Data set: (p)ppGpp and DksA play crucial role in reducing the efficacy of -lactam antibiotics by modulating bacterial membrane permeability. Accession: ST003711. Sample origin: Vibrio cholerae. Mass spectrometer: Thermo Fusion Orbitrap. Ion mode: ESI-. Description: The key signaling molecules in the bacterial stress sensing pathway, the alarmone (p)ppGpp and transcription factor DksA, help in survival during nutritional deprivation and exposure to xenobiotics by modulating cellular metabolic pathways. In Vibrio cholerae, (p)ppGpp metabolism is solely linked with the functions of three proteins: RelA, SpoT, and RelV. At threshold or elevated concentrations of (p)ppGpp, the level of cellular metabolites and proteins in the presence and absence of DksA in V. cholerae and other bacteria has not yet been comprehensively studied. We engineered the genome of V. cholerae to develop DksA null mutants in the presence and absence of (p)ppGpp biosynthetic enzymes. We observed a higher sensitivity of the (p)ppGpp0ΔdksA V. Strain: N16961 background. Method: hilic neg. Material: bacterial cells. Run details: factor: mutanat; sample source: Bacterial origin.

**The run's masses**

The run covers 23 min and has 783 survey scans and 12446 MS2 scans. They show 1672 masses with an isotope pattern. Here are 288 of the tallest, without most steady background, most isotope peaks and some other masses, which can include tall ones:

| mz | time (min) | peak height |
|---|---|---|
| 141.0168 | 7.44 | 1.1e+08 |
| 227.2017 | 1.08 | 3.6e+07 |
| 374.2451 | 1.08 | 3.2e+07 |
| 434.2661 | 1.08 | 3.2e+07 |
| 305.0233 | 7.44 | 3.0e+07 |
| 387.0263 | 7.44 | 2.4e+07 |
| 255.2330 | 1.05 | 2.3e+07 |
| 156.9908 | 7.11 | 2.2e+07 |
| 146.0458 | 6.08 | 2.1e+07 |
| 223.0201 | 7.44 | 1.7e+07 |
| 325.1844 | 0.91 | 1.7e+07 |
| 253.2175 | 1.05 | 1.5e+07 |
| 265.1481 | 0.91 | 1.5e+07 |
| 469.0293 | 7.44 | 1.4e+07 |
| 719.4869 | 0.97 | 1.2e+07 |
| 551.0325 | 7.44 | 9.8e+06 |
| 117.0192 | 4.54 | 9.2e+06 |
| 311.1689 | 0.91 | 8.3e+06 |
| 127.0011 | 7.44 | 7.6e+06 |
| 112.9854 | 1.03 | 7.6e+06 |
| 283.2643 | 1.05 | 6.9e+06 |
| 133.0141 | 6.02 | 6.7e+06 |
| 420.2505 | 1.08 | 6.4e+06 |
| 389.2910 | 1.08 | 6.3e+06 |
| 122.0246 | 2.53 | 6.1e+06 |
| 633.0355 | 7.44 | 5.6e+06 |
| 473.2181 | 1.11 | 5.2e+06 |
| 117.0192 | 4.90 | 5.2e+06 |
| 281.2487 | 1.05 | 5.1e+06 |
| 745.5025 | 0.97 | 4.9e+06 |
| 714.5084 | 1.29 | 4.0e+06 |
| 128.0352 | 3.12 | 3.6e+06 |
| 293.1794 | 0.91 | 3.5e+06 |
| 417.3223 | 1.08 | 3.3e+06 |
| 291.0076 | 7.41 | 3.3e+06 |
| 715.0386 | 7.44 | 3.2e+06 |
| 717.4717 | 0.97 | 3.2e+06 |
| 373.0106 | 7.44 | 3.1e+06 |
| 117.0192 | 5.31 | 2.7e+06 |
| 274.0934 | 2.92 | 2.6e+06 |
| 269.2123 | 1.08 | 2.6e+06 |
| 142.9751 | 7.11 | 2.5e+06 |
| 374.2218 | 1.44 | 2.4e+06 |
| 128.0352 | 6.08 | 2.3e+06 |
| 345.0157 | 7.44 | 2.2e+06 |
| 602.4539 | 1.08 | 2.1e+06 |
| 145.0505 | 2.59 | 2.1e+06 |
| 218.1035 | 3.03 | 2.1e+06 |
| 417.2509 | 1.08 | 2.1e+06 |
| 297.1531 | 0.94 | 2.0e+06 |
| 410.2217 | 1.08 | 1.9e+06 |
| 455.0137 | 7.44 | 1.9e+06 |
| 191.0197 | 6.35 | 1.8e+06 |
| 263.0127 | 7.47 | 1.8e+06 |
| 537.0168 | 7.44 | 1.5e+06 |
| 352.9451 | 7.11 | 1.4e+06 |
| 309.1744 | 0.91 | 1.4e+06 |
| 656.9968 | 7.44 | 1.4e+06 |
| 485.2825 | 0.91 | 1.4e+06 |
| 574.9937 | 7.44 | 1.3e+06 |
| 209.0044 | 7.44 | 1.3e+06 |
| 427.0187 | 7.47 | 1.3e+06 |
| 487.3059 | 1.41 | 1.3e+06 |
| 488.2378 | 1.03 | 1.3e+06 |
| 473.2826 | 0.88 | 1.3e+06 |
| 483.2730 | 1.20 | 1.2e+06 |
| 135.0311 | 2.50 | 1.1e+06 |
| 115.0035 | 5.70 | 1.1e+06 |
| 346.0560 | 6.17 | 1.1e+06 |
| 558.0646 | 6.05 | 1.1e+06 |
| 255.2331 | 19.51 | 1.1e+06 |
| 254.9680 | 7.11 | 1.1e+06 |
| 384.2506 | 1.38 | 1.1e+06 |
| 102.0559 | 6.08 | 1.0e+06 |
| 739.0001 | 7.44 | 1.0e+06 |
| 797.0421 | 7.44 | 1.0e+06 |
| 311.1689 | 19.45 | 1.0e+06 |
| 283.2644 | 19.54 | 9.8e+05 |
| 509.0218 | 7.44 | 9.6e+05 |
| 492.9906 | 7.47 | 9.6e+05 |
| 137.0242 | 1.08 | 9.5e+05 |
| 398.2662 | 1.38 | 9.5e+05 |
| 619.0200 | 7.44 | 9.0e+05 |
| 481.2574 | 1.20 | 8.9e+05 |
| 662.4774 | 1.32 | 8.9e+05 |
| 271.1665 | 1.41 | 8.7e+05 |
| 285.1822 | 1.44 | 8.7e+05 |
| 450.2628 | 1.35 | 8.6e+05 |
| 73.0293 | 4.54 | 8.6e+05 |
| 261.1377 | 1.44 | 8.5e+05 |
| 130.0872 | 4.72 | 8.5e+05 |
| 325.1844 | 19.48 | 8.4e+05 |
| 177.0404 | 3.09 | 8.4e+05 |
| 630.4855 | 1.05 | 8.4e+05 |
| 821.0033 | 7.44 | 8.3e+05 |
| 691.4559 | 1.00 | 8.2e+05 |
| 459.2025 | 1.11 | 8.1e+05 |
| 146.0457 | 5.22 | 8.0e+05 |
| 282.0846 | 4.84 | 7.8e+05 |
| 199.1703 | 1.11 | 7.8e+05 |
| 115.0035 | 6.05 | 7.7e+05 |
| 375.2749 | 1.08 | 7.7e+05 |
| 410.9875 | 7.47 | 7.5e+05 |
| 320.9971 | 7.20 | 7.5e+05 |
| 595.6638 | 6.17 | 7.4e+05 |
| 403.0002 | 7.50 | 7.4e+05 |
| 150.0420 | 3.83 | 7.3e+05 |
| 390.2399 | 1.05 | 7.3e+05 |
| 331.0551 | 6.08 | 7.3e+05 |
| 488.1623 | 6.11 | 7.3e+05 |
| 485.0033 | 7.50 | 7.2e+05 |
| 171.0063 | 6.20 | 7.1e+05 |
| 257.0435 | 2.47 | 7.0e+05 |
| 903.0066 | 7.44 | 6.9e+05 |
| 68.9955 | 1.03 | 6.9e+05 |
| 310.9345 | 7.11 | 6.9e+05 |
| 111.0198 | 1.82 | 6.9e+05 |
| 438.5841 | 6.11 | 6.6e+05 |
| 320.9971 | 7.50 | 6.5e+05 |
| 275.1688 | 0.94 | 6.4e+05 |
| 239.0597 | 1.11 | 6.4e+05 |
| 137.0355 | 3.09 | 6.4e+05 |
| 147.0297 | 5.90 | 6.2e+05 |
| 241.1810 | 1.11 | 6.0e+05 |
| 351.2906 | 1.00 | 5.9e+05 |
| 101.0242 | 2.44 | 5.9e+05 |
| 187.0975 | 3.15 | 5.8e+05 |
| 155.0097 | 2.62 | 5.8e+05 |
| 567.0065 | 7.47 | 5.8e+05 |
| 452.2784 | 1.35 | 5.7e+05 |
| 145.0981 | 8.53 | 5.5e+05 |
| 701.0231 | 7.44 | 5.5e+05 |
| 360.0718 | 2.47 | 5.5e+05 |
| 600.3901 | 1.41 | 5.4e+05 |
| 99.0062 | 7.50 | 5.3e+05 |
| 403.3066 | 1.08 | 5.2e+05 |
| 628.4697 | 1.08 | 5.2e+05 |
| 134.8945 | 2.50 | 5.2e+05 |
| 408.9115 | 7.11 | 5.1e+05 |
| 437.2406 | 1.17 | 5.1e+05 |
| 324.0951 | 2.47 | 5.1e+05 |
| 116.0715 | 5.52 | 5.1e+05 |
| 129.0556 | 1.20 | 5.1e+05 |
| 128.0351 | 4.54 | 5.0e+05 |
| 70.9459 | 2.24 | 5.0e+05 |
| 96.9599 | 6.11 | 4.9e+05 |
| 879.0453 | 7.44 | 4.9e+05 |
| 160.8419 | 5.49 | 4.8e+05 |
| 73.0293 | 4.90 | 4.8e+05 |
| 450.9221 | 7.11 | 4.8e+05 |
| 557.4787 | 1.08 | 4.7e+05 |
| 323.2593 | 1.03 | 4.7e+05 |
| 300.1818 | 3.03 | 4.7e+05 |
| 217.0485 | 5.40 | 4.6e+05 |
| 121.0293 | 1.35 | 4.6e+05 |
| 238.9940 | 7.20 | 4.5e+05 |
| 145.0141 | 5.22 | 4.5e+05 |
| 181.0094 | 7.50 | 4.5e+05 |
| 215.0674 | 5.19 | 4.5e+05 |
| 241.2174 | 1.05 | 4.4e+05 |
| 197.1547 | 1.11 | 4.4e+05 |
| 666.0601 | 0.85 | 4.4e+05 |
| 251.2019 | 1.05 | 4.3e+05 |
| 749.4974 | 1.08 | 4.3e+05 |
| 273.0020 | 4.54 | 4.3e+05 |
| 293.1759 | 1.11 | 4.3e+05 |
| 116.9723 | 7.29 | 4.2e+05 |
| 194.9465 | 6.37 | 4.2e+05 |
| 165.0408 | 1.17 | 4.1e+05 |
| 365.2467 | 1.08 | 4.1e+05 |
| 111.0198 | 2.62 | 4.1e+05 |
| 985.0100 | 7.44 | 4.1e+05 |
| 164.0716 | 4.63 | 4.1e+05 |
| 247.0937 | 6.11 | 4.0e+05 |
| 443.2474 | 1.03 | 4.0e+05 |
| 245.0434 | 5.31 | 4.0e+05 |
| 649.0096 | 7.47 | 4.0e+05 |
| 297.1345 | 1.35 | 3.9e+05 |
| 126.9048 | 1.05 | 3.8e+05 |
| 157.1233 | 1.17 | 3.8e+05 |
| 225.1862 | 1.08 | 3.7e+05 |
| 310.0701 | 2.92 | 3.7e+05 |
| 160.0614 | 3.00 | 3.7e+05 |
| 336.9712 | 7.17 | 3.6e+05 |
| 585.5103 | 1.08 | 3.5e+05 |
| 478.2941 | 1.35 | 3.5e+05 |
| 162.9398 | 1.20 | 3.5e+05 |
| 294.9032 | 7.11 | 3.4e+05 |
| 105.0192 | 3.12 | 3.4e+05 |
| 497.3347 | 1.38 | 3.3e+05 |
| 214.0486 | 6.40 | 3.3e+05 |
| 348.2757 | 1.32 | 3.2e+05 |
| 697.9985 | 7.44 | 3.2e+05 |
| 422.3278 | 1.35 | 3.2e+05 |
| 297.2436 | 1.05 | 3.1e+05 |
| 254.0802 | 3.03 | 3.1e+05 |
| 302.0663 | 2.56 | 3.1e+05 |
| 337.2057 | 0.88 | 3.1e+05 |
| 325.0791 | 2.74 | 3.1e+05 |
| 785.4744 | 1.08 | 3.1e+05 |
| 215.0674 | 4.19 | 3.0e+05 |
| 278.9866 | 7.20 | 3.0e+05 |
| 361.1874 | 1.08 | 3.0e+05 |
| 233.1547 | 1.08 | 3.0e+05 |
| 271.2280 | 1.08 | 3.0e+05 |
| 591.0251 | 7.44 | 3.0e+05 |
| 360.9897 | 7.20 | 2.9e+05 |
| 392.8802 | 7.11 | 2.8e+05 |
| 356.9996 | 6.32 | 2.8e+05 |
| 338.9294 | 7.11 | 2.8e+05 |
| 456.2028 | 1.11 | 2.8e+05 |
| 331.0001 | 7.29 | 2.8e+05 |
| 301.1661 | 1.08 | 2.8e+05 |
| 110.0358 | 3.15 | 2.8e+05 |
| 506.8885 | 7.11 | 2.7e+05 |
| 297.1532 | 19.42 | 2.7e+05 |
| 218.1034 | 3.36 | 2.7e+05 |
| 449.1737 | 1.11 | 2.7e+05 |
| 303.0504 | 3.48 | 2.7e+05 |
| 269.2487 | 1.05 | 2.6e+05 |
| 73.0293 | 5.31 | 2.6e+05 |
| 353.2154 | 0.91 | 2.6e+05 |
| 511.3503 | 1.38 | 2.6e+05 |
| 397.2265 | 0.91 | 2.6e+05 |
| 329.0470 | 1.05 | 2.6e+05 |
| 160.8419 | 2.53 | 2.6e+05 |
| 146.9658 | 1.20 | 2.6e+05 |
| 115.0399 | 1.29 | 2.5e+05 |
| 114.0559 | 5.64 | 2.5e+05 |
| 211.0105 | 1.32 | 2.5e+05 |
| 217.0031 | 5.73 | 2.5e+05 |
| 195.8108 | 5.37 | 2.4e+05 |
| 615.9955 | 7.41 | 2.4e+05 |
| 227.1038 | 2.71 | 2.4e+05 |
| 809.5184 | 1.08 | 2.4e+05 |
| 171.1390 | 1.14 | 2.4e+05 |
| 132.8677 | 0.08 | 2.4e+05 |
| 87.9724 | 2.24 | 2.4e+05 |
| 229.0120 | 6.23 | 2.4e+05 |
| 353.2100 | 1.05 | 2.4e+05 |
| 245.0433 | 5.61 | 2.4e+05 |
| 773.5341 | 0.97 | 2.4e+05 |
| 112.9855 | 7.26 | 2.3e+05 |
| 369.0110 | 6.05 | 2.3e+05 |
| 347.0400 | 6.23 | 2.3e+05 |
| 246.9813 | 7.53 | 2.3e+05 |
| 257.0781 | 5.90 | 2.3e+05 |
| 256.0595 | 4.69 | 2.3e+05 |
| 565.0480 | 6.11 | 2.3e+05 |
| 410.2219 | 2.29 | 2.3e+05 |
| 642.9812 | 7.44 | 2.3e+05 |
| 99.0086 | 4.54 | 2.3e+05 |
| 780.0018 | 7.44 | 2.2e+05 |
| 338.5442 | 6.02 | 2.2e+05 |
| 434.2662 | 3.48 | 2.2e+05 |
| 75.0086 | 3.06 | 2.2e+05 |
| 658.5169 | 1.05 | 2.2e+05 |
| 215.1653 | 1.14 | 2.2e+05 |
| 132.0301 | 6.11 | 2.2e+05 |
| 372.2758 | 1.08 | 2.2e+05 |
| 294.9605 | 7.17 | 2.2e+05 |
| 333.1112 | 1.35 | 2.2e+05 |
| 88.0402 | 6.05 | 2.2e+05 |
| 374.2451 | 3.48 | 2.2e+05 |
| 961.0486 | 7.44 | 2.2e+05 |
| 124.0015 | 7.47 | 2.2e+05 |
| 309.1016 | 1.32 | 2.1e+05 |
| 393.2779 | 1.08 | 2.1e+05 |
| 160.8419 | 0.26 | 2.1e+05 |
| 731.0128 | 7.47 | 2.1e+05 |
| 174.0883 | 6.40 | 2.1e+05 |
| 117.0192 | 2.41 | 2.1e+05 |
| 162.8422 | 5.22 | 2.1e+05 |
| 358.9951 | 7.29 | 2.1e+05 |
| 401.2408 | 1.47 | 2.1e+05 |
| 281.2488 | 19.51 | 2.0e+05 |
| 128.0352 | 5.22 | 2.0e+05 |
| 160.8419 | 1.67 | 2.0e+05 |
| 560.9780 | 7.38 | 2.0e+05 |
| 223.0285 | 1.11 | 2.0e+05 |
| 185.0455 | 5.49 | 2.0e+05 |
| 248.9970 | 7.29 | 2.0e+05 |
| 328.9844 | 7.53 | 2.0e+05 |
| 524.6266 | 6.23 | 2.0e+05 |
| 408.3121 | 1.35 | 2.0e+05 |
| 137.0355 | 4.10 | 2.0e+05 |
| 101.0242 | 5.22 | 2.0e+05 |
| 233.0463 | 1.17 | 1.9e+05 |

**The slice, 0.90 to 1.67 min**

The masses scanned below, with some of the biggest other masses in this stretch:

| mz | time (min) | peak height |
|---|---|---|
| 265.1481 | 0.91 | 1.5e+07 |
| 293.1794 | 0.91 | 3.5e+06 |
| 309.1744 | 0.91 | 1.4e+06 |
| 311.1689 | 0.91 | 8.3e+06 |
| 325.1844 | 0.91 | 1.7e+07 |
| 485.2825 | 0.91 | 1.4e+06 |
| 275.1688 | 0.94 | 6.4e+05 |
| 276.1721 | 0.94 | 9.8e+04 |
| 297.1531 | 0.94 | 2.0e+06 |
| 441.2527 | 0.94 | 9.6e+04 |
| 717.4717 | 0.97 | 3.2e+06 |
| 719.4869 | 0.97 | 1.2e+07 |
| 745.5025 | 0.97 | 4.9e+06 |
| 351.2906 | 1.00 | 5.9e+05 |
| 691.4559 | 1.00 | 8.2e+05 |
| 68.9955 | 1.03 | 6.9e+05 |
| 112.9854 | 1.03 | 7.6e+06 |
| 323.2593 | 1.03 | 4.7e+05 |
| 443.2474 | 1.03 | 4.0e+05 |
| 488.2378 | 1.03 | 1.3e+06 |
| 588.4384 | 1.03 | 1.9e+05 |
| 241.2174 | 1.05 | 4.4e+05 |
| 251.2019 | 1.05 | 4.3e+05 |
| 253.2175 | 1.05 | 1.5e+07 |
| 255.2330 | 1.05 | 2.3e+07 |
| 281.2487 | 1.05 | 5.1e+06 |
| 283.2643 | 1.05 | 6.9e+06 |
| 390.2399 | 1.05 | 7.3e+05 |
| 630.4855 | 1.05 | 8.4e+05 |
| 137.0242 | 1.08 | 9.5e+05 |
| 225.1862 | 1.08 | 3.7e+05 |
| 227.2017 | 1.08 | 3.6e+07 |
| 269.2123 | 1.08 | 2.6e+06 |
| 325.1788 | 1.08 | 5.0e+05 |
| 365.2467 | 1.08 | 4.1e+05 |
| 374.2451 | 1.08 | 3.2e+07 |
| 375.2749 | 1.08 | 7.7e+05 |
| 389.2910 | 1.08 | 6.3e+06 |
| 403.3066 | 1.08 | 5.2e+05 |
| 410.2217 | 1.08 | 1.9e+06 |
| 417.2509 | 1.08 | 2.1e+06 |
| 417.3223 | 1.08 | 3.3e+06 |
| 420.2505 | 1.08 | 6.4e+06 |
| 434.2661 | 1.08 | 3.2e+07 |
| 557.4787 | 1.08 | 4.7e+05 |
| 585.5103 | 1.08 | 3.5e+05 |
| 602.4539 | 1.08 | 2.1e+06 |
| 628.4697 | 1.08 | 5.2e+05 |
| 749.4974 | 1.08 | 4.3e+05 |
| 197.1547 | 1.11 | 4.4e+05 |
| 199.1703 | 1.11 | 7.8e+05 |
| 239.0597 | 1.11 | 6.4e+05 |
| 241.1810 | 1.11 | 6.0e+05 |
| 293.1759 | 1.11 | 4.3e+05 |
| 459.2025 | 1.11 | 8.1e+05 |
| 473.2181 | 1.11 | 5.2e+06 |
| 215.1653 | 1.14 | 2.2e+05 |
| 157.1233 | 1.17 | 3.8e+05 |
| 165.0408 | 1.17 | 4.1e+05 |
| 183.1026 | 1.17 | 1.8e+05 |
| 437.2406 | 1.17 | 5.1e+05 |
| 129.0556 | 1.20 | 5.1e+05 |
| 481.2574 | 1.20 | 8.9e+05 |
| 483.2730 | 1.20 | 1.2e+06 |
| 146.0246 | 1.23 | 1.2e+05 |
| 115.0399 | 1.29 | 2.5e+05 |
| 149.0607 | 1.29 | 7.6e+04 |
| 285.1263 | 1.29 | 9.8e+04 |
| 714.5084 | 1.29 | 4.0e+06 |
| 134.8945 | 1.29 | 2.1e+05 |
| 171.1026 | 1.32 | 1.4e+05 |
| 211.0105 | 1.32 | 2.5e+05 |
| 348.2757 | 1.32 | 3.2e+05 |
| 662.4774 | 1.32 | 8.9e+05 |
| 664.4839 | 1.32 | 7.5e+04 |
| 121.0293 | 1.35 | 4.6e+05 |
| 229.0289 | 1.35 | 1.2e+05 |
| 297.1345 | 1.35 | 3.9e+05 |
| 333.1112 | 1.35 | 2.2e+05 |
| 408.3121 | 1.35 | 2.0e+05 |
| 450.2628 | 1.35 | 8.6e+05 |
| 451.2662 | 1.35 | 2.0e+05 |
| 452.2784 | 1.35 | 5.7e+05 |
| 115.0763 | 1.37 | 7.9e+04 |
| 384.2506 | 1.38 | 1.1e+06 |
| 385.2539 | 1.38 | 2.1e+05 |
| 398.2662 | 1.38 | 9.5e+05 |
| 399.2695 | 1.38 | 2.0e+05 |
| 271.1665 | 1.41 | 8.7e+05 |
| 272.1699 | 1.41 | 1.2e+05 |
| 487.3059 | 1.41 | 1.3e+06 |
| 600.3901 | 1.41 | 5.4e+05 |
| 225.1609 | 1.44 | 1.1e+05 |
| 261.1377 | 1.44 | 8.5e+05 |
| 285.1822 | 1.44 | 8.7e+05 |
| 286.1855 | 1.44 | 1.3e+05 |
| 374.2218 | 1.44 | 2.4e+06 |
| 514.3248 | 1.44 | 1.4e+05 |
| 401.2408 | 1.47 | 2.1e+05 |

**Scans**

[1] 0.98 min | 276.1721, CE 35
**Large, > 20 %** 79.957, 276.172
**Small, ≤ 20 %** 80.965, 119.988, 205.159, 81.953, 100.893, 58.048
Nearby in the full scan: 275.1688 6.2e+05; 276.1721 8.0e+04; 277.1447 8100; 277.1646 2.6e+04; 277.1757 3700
Tentatively tetradec-1-ene-1-sulfonic acid, CCCCCCCCCCCCC=CS(=O)(=O)O or a related isomer (C14H28O3S, [M-H]-). Likely class: Organic sulfonic acids and derivatives. What was isolated is the M+1 isotope of that ion.

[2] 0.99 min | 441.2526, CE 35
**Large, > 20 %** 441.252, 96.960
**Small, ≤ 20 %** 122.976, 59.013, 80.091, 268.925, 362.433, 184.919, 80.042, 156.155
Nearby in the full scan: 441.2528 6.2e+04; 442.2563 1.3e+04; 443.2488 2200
Ion formula probably C20H41O8S-.
Chance of each structure for C20H42O8S [M-H]-: CCCCCCCCCCCCOCCOCCOCCOCCOS(=O)(=O)O, p=0.16 | CCCCCCCCOCCCOCCCOCCCOCCCOS(=O)(=O)O, p=0.03 | none of these, p=0.81
Peak assignments: 441.252: C20H41O8S- (precursor) | 122.976: C2H3O4S- | 96.960: HO4S- | 59.013: C2H3O2-

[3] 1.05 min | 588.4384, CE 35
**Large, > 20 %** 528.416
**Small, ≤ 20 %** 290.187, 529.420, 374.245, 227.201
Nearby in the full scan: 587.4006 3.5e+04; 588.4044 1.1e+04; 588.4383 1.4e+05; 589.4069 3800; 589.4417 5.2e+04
Neutral losses: C2H4O2 to 528.416. Tentative formulas, best first: C34H58N3O5- 0.50. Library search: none.

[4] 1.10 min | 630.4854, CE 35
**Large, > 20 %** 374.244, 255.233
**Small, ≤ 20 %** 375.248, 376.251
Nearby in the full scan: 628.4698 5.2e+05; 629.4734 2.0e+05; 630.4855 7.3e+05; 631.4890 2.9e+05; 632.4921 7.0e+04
Tentative formulas, best first: C37H64N3O5- 0.54. Top candidate: [M-H]- of C37H65N3O5. If C37H64N3O5-: fragment formulas: 374.244 C21H32N3O3-, 255.233 C16H31O2-. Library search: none.

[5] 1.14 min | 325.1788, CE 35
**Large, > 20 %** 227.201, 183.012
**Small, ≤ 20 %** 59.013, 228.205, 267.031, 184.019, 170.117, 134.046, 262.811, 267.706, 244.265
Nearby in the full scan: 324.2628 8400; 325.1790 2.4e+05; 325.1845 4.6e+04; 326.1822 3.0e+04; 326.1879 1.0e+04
Neutral losses: H3PO4 to 227.201. Tentative formulas, best first: C14H30O6P- 0.79; C15H30ClO5- 0.08. Top candidate: [M-H]- of C14H31O6P. If C14H30O6P-: assigned product ions: 227.201 C14H27O2-, 59.013 C2H3O2-. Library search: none.

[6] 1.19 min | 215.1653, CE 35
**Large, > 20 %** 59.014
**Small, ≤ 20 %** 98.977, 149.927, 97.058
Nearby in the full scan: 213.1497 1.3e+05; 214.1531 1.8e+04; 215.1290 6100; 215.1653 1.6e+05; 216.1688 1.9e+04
Likely formula C12H24O3 ([M-H]-, ion C12H23O3-).
Chance of each structure for C12H24O3 [M-H]-: 3-hydroxylauric acid, CCCCCCCCCC(O)CC(=O)O, p=0.32 | none of these, p=0.68
Peak assignments: 59.014: C2H3O2- (loss of C10H20O)

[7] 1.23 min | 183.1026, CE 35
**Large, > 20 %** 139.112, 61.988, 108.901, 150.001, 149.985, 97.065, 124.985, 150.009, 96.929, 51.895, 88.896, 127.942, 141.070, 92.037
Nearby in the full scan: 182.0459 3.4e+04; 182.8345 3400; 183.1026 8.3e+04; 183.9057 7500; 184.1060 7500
Ion formula probably C10H15O3-. Much of the strong signal is not assigned to this ion.

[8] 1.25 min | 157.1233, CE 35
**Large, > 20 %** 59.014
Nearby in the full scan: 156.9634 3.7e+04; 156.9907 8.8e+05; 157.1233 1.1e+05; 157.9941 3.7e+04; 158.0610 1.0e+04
Likely formula C9H18O2 ([M-H]-, ion C9H17O2-). A better scan would help confirm this. The spectrum may be mixed.
Chance of each structure for C9H18O2 [M-H]-: Heptyl acetate, CCCCCCCOC(C)=O, p=0.20 | none of these, p=0.80
Peak assignments: 59.014: C2H3O2- (loss of C7H14)

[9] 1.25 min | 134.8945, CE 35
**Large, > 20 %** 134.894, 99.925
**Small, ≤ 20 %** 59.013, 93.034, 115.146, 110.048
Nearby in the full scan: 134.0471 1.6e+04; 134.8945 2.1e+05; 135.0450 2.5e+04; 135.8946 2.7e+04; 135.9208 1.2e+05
Formula: undetermined. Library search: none.

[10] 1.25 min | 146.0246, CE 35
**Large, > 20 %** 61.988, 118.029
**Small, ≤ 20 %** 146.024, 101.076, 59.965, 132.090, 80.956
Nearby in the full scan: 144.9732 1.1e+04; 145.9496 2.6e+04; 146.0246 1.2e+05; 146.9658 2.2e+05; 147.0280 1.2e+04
Ion formula probably C8H4NO2-. A better scan would help confirm this. Much of the strong signal is not assigned to this ion.

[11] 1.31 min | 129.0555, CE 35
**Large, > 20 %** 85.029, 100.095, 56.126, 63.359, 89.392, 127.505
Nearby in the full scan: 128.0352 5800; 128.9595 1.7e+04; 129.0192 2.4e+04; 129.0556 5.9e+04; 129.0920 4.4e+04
Composition C6H9O3-; not identified further. A better scan would help confirm this. Much of the strong signal is not assigned to this ion. The spectrum may be mixed.

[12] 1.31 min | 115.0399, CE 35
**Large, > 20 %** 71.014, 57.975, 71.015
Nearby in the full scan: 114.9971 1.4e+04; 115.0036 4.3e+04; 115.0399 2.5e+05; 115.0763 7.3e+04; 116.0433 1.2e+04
Ion formula probably C5H7O3-.
Peak assignments: 71.014: C3H3O2- (loss of C2H4O)

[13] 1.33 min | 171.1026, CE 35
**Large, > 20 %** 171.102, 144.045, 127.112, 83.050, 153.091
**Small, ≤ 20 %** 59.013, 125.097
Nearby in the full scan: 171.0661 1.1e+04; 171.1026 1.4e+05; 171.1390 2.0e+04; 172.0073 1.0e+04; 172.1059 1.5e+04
Composition C9H15O3-; not identified further.
Peak assignments: 171.102: C9H15O3- (precursor) | 153.091: C9H13O2- (loss of H2O) | 127.112: C8H15O- (loss of CO2) | 125.097: C8H13O- (loss of CH2O2) | 83.050: C5H7O- (loss of C4H8O2) | 59.013: C2H3O2- (loss of C7H12O)

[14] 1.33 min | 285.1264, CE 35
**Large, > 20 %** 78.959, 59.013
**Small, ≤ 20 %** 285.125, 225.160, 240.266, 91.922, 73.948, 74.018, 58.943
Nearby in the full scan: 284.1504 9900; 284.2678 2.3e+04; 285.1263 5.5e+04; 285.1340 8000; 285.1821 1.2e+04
Likely formula C14H23O4P ([M-H]-, ion C14H22O4P-). A better scan would help confirm this.
Peak assignments: 285.125: C14H22O4P- (precursor) | 78.959: O3P-

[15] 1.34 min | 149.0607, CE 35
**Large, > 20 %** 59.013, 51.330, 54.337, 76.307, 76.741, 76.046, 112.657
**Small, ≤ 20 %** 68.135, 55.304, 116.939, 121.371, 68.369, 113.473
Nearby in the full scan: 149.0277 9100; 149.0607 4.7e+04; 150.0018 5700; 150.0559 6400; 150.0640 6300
Likely formula C9H10O2 ([M-H]-, ion C9H9O2-). Much of the strong signal is not assigned to this ion.

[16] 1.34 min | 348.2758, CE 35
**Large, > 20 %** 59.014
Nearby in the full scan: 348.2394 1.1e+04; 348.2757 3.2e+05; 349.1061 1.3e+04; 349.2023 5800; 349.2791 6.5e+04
Composition C18H38NO5-; not identified further. A better scan would help confirm this.
Chance of each structure for C18H39NO5 [M-H]-: 6-(dodecylamino)hexane-1,2,3,4,5-pentol, CCCCCCCCCCCCNCC(O)C(O)C(O)C(O)CO, p=0.12 | none of these, p=0.88
Peak assignments: 59.014: C2H3O2-

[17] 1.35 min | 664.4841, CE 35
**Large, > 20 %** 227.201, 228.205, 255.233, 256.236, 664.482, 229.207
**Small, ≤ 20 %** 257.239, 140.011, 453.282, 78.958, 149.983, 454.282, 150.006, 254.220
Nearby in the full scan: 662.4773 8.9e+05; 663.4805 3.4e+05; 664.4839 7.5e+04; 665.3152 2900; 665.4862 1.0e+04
Ion formula probably C35H69NO8P-. What was isolated is the M+2 isotope of that ion.

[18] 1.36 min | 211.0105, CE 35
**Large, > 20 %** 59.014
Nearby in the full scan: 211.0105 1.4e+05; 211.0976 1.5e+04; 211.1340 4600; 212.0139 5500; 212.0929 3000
Ion formula probably C6H11O4S2-. A better scan would help confirm this.
Peak assignments: 59.014: C2H3O2- (loss of C4H8O2S2)

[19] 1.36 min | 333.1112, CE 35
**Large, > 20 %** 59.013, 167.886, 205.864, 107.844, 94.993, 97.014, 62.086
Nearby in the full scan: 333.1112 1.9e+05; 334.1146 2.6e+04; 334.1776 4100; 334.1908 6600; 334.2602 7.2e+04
Composition C15H22ClO6-; not identified further. This ion alone may not settle the call. Much of the strong signal is not assigned to this ion.

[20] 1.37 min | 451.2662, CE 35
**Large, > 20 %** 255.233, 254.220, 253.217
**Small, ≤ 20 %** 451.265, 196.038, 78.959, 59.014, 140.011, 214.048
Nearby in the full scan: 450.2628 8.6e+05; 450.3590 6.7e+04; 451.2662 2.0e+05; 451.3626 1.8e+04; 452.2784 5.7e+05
Probably LPE 16:1, C21H42NO7P, as [M-H]-. What was isolated is the M+1 isotope of that ion.

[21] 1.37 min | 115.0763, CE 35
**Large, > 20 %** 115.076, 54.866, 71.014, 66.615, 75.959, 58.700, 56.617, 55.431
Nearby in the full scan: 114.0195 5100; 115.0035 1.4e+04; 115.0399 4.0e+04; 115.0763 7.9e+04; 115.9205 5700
Composition C6H11O2-; not identified further. A better scan would help confirm this. Much of the strong signal is not assigned to this ion.

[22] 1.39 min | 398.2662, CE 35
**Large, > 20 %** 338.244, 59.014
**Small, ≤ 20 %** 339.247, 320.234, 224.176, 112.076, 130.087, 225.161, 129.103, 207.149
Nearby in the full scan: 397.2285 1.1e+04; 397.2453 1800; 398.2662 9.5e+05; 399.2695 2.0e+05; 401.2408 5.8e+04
Ion formula probably C20H36N3O5-.
Peak assignments: 338.244: C18H32N3O3- (loss of C2H4O2) | 320.234: C18H30N3O2- (loss of C2H6O3) | 225.161: C12H21N2O2- (loss of C8H15NO3) | 224.176: C12H22N3O- (loss of C8H14O4) | 130.087: C6H12NO2- | 112.076: C6H10NO- | 59.014: C2H3O2-

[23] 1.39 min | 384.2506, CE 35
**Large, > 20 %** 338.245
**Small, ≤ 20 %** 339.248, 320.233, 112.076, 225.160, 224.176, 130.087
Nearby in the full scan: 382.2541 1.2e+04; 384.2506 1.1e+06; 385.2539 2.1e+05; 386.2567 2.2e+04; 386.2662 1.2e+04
Composition C19H34N3O5-; not identified further.
Peak assignments: 338.245: C18H32N3O3- (loss of CH2O2) | 320.233: C18H30N3O2- (loss of CH2O2 + H2O) | 225.160: C12H21N2O2- (loss of C7H13NO3) | 112.076: C6H10NO-

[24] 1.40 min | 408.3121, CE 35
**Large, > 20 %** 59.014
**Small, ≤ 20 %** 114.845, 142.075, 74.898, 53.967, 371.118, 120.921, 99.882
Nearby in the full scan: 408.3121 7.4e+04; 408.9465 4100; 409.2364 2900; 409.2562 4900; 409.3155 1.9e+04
Ion formula probably C24H42NO4-. A better scan would help confirm this. Much of the strong signal is not assigned to this ion.

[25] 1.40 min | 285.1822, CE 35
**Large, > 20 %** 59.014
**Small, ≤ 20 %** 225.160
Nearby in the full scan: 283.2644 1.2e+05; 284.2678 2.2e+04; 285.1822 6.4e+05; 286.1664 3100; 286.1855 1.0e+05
Ion formula probably C14H25N2O4-.
Peak assignments: 225.160: C12H21N2O2- (loss of C2H4O2) | 59.014: C2H3O2-

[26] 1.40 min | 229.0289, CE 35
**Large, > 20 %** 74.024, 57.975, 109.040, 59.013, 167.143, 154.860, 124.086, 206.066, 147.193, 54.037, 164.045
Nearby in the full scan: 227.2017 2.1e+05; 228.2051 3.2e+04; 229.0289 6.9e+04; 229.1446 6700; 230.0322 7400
Composition C8H9N2O4S-; not identified further. A better scan would help confirm this.

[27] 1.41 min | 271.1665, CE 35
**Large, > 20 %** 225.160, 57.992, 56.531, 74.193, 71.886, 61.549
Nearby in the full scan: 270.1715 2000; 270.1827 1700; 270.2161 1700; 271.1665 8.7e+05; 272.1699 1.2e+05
Comes out with scan 25, and together they fit one molecule, C12H22N2O2, as [M+CH3COO]- there and [M+HCOO]- here. That would make the ion C13H23N2O4-.

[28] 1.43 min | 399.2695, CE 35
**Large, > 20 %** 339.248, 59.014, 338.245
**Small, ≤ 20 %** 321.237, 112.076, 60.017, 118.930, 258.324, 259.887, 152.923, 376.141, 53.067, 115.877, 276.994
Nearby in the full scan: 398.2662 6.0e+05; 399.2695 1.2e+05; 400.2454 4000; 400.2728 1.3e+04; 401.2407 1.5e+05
Ion formula probably C20H36N3O5-. What was isolated is the M+1 isotope of that ion.

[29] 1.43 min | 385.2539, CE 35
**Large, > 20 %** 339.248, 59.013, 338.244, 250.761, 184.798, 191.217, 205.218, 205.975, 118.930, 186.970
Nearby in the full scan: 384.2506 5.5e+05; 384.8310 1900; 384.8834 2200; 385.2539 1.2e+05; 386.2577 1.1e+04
Composition C19H34N3O5-; not identified further. What was isolated is the M+1 isotope of that ion.

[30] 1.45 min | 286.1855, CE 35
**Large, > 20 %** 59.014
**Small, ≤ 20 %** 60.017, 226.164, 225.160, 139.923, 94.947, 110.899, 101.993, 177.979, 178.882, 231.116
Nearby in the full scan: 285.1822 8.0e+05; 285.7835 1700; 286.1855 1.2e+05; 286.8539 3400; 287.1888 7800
Ion formula probably C14H25N2O4-. What was isolated is the M+1 isotope of that ion.

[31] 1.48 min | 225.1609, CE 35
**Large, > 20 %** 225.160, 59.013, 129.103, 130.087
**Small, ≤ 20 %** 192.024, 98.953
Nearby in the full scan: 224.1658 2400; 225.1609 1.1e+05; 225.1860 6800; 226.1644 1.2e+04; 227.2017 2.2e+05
Appears at about the same time as scan 25, and the two masses fit one molecule, C12H22N2O2, as [M+CH3COO]- there and [M-H]- here. The ion is then C12H21N2O2-.
Peak assignments: 225.160: C12H21N2O2- (precursor) | 130.087: C6H12NO2- (loss of C6H9N) | 129.103: C6H13N2O- (loss of C6H8O) | 59.013: C2H3O2- (loss of C10H18N2)

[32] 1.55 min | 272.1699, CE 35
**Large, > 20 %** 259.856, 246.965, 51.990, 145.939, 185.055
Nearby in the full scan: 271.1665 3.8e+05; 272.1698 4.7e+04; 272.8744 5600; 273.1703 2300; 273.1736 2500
Ion formula probably C13H23N2O4-. What was isolated is the M+1 isotope of that ion.

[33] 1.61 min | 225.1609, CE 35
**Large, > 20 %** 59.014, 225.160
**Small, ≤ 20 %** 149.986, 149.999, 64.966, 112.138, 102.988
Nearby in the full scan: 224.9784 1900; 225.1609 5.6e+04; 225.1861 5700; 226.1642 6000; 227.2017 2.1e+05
This mass peaks at the same time as that of scan 25, and the two masses fit one molecule, C12H22N2O2, as [M+CH3COO]- there and [M-H]- here. So this ion is probably C12H21N2O2-.
Peak assignments: 225.160: C12H21N2O2- (precursor) | 59.014: C2H3O2- (loss of C10H18N2)

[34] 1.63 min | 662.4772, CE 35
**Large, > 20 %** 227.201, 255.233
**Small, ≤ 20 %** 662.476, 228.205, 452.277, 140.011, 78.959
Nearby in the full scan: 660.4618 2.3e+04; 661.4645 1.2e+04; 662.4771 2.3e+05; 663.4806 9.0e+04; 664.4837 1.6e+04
PE 14:0_16:0, C35H70NO8P, [M-H]-; phosphatidylethanolamine by its class-specific fragments.
Peak assignments: 662.476: C35H69NO8P- (precursor) | 255.233: C16H31O2- | 227.201: C14H27O2-

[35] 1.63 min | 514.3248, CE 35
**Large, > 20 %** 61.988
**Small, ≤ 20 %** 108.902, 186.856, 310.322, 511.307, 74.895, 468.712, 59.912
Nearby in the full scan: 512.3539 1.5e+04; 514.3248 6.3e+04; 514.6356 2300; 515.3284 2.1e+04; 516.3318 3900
Tentative formulas, best first: C23H48NO11- 0.11. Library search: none.

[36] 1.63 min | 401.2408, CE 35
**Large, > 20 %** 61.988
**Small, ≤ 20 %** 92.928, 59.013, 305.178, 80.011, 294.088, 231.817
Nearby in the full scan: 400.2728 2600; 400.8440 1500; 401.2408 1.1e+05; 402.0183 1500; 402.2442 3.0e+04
Tentative formulas, best first: C18H33N4O6- 0.60. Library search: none.

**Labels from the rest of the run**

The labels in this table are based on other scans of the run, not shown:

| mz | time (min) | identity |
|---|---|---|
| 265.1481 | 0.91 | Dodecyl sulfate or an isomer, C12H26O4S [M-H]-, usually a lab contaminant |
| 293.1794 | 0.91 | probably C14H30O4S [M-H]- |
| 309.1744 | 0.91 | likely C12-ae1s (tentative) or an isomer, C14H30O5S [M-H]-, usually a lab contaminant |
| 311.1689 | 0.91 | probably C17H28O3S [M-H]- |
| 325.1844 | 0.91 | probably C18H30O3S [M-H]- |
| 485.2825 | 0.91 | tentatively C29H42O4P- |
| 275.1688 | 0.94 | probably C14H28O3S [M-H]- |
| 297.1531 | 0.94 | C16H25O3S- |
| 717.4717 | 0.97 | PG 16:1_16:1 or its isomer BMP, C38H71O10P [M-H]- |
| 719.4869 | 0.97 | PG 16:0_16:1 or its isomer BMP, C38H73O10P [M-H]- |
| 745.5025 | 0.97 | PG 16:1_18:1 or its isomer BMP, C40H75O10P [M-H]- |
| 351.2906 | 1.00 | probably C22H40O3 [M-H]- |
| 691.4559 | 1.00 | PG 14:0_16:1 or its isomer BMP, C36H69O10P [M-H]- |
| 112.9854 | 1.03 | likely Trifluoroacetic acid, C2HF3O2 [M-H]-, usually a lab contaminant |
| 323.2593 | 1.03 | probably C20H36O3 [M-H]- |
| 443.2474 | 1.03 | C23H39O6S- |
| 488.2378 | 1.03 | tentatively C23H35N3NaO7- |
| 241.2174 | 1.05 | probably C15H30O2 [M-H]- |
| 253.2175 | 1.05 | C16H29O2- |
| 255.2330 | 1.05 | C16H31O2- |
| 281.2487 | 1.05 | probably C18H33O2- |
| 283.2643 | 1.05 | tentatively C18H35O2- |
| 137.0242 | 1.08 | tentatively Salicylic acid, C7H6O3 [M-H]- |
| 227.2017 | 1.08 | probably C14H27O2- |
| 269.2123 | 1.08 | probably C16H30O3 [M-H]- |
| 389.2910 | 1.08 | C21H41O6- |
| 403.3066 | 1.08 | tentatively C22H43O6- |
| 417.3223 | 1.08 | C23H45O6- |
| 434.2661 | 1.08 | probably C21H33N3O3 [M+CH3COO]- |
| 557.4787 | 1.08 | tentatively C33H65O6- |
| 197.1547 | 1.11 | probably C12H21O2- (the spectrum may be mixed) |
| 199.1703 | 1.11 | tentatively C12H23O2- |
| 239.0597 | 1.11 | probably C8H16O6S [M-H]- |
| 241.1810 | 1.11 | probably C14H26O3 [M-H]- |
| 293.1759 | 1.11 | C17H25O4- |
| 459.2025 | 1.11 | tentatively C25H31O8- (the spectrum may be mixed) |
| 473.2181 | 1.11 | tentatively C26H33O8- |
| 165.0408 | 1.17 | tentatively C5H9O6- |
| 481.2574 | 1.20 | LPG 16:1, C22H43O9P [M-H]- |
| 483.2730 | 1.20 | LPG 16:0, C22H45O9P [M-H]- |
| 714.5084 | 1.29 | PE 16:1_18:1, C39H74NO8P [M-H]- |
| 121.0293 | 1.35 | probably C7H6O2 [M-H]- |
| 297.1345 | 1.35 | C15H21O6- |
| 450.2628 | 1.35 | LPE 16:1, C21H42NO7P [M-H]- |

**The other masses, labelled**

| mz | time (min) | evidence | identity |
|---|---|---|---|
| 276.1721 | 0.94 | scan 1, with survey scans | probably an isotope peak of 275.1688 |
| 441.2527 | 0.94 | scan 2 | tentatively C20H41O8S- |
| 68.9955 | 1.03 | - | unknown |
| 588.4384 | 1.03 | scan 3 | unknown |
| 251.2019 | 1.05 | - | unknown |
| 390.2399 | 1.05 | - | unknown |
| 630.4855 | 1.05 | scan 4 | unknown |
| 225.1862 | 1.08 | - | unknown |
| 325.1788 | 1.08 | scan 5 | unknown |
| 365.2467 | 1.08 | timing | probably [M+Cl]- of the molecule that gives 389.2910 (C19H38O4) |
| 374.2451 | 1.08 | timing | probably [M-H]- of the molecule that gives 434.2661 (C21H33N3O3) |
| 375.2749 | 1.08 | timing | probably [M+HCOO]- of the molecule that gives 389.2910 (C19H38O4) |
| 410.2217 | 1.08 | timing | probably [M+Cl]- of the molecule that gives 434.2661 (C21H33N3O3) |
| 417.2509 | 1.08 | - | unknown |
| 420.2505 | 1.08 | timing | probably [M+HCOO]- of the molecule that gives 434.2661 (C21H33N3O3) |
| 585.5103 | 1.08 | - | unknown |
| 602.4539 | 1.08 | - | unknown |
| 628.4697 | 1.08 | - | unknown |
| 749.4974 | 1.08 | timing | probably [2M-H]- of the molecule that gives 434.2661 (C21H33N3O3) |
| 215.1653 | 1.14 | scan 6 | probably C12H24O3 [M-H]- |
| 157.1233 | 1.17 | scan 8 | probably C9H18O2 [M-H]- (the spectrum may be mixed) |
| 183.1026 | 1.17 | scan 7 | tentatively C10H15O3- (the spectrum may be mixed) |
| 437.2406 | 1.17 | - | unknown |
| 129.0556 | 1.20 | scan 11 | probably C6H9O3- (the spectrum may be mixed) |
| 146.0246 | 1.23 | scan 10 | tentatively C8H4NO2- (the spectrum may be mixed) |
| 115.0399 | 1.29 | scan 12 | tentatively C5H7O3- |
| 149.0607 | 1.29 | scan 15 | probably C9H10O2 [M-H]- (the spectrum may be mixed) |
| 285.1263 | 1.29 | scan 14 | probably C14H23O4P [M-H]- |
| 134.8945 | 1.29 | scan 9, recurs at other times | unknown (perhaps background, or a peak's tail) |
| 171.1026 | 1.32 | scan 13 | C9H15O3- |
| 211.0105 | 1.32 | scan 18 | tentatively C6H11O4S2- |
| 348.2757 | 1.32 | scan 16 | probably C18H38NO5- |
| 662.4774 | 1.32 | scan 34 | PE 14:0_16:0, C35H70NO8P [M-H]- |
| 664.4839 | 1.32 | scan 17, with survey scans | probably an isotope peak of 662.4774 |
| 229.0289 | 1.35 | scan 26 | probably C8H9N2O4S- |
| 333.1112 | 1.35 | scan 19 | probably C15H22ClO6- (the spectrum may be mixed) |
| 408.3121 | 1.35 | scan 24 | tentatively C24H42NO4- (the spectrum may be mixed) |
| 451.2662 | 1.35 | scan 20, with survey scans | probably an isotope peak of 450.2628 |
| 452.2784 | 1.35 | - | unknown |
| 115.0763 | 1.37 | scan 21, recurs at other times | probably C6H11O2- (the spectrum may be mixed) (perhaps background, or a peak's tail) |
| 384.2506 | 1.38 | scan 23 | C19H34N3O5- |
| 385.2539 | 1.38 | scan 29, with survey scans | probably an isotope peak of 384.2506 |
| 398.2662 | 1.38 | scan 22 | tentatively C20H36N3O5- |
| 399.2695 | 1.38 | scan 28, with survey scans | probably an isotope peak of 398.2662 |
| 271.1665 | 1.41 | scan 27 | probably C13H23N2O4- (the spectrum may be mixed), which with 225.1609 and 261.1377 fits [M+HCOO]- of C12H22N2O2 |
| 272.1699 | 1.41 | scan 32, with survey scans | probably an isotope peak of 271.1665 |
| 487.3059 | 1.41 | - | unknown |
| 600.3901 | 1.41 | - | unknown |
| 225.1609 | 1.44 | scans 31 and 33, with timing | probably [M-H]- of the molecule that gives 271.1665 (C12H22N2O2) |
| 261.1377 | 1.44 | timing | probably [M+Cl]- of the molecule that gives 271.1665 (C12H22N2O2) |
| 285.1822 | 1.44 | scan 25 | tentatively C14H25N2O4- |
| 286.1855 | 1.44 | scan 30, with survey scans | probably an isotope peak of 285.1822 |
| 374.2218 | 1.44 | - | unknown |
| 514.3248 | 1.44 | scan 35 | unknown |
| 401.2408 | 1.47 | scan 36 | unknown |

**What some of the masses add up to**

- At 1.08 min, 5 masses probably come from one molecule, C21H33N3O3: 434.2661 [M+CH3COO]-, 374.2451 [M-H]-, 420.2505 [M+HCOO]-, 410.2217 [M+Cl]- and 749.4974 [2M-H]-.
- At 1.08 min, 3 masses probably come from one molecule, C19H38O4: 389.2910 [M+CH3COO]-, 375.2749 [M+HCOO]- and 365.2467 [M+Cl]-.
- At 1.41 min, 3 masses probably come from one molecule, C12H22N2O2: 271.1665 [M+HCOO]-, 225.1609 [M-H]- and 261.1377 [M+Cl]-.